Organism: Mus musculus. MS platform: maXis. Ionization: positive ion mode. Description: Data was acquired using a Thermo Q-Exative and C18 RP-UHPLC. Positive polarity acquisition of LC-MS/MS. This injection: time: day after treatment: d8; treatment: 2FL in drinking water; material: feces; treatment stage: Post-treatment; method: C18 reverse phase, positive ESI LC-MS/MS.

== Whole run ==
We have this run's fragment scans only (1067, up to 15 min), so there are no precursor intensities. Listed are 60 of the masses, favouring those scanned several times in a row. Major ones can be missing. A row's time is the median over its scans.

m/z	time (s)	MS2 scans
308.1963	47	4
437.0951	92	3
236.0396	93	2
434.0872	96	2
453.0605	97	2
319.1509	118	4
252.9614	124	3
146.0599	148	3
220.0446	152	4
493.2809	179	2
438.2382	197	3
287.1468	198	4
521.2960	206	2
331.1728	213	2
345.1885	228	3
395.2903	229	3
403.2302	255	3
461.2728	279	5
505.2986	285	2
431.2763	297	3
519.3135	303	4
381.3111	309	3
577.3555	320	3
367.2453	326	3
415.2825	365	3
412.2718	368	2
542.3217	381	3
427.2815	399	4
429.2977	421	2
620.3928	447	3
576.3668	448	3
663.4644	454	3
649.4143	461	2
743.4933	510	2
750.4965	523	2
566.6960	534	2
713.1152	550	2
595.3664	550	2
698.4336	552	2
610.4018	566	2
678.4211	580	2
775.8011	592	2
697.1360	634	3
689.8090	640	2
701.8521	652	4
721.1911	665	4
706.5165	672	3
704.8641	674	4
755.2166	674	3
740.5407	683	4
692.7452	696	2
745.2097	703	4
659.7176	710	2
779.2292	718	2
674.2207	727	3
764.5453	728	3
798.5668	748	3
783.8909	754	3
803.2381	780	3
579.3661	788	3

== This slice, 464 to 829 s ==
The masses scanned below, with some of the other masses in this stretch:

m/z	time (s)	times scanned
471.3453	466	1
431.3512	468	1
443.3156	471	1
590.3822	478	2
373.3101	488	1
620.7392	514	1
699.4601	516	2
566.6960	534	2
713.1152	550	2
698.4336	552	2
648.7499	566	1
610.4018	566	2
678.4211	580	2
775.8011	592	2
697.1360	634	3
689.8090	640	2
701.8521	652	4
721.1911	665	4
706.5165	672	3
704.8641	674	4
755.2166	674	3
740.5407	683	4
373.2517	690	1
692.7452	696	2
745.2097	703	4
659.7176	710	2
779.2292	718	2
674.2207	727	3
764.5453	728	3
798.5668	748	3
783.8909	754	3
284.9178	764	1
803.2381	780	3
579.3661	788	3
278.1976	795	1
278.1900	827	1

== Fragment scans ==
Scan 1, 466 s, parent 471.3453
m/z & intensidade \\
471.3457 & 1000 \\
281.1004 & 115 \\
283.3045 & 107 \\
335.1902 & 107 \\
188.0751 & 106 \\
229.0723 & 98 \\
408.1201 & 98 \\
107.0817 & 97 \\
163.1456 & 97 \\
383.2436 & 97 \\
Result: Best ion formula, uncertain: C30H47O4+. This scan alone may not settle the call.

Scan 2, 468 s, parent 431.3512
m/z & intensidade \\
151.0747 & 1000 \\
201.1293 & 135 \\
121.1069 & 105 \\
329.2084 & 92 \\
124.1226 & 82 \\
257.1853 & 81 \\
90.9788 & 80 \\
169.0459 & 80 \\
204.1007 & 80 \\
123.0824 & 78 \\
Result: Best ion formula, uncertain: C28H47O3+. Confidence 0.79.
Assigned peaks: 151.0747 = C9H11O2+

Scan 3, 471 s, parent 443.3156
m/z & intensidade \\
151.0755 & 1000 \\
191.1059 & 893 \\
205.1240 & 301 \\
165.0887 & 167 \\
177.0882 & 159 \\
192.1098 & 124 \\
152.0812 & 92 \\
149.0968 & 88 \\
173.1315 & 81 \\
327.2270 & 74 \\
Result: Best ion formula, uncertain: C28H43O4+. This scan alone may not settle the call. Confidence 0.79.
Assigned peaks: 149.0968 = C10H13O+ | 151.0755 = C9H11O2+ | 173.1315 = C13H17+ | 191.1059 = C12H15O2+

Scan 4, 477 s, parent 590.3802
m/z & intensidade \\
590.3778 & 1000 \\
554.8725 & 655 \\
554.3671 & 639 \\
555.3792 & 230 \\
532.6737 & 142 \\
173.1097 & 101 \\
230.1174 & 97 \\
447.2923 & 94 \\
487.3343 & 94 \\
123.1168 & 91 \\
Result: Small ions: 123.1168 C9H15+.

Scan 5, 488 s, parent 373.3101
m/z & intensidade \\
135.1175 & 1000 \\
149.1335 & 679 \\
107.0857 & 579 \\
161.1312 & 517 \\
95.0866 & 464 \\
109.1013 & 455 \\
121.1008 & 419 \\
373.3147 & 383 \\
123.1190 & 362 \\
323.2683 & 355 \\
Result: Best ion formula, uncertain: C25H41O2+. Confidence 0.62. Likely class: Steroids and steroid derivatives.
Ranked candidates: COC(=O)CCC(C)C1CCC2C3CCC4CC(O)CCC4(C)C3CCC12C as [M+H-H2O]+ (0.36) | COC(=O)CCC(C)C1CCC2C3C=CC4CCCCC4(C)C3CCC12C as [M+H]+ (0.09) | something else (0.55)
Assigned peaks: 95.0866 = C7H11+ | 107.0857 = C8H11+ | 109.1013 = C8H13+ | 121.1008 = C9H13+ | 135.1175 = C10H15+ | 149.1335 = C11H17+ | 161.1312 = C12H17+

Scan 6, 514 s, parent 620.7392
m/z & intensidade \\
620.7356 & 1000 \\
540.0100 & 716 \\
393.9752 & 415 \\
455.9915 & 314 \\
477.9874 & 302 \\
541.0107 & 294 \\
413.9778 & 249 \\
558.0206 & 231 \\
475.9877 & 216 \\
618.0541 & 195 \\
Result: Not annotated.

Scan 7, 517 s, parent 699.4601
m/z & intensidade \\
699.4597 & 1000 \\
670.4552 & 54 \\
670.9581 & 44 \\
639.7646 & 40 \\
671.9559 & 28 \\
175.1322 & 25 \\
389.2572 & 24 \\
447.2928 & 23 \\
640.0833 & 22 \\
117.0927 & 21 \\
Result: Unknown.

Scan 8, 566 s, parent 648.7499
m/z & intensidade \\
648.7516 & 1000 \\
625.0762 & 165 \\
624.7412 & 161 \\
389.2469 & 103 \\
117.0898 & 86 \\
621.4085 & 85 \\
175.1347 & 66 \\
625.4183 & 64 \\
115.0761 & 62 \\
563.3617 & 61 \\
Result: Small ions: 115.0761 C6H11O2+.

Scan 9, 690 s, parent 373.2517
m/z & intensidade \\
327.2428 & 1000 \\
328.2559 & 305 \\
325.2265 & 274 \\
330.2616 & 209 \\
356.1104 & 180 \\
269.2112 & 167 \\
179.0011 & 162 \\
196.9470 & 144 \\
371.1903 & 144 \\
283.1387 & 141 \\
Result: No annotation.

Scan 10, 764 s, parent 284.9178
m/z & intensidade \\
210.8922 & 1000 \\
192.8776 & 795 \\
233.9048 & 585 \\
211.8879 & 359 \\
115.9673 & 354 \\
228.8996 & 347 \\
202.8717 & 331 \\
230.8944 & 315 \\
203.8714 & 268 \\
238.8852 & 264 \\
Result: Likely inorganic or metal-containing ion. This scan alone may not settle the call. Confidence 0.76.

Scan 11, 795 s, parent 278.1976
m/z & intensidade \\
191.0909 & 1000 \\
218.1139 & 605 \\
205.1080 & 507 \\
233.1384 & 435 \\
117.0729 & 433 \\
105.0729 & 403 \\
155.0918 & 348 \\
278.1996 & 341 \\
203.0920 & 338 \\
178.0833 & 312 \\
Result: Precursor loses C2H7N to 233.1384.

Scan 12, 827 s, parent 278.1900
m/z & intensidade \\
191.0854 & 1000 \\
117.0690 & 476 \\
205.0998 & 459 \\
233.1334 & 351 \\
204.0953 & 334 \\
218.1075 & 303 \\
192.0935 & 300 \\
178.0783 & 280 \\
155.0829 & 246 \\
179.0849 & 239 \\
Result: Ion formula C20H24N+; adduct and structure open. Confidence 1.00. Likely class: Dibenzocycloheptenes.
Assigned peaks: 117.0690 = C9H9+ | 179.0849 = C14H11+ (C6H13N lost) | 191.0854 = C15H11+ (C5H13N lost) | 205.0998 = C16H13+ (C4H11N lost) | 233.1334 = C18H17+ (C2H7N lost)

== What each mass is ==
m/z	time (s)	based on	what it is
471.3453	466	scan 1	tentatively C30H47O4+
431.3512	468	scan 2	tentatively C28H47O3+
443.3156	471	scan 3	tentatively C28H43O4+
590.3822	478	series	likely an ethoxylated polymer, one of a series with steps of C2H4O
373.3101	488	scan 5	tentatively C25H41O2+
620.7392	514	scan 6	no label
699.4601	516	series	likely an ethoxylated polymer, one of a series with steps of C2H4O
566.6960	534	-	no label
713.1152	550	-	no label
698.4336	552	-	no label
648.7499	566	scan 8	no label
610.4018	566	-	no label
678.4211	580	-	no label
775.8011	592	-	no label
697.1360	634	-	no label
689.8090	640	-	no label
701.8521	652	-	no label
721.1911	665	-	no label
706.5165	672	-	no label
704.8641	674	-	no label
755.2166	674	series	likely an ethoxylated polymer, one of a series with steps of C2H4O
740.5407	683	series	likely an ethoxylated polymer, one of a series with steps of C2H4O
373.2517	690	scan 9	no label
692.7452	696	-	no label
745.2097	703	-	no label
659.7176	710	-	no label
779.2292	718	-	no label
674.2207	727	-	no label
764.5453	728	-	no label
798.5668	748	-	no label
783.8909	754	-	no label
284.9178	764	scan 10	probably an inorganic or metal-containing ion
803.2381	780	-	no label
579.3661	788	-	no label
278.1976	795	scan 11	no label
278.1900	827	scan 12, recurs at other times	C20H24N+ (perhaps background, or a peak's tail)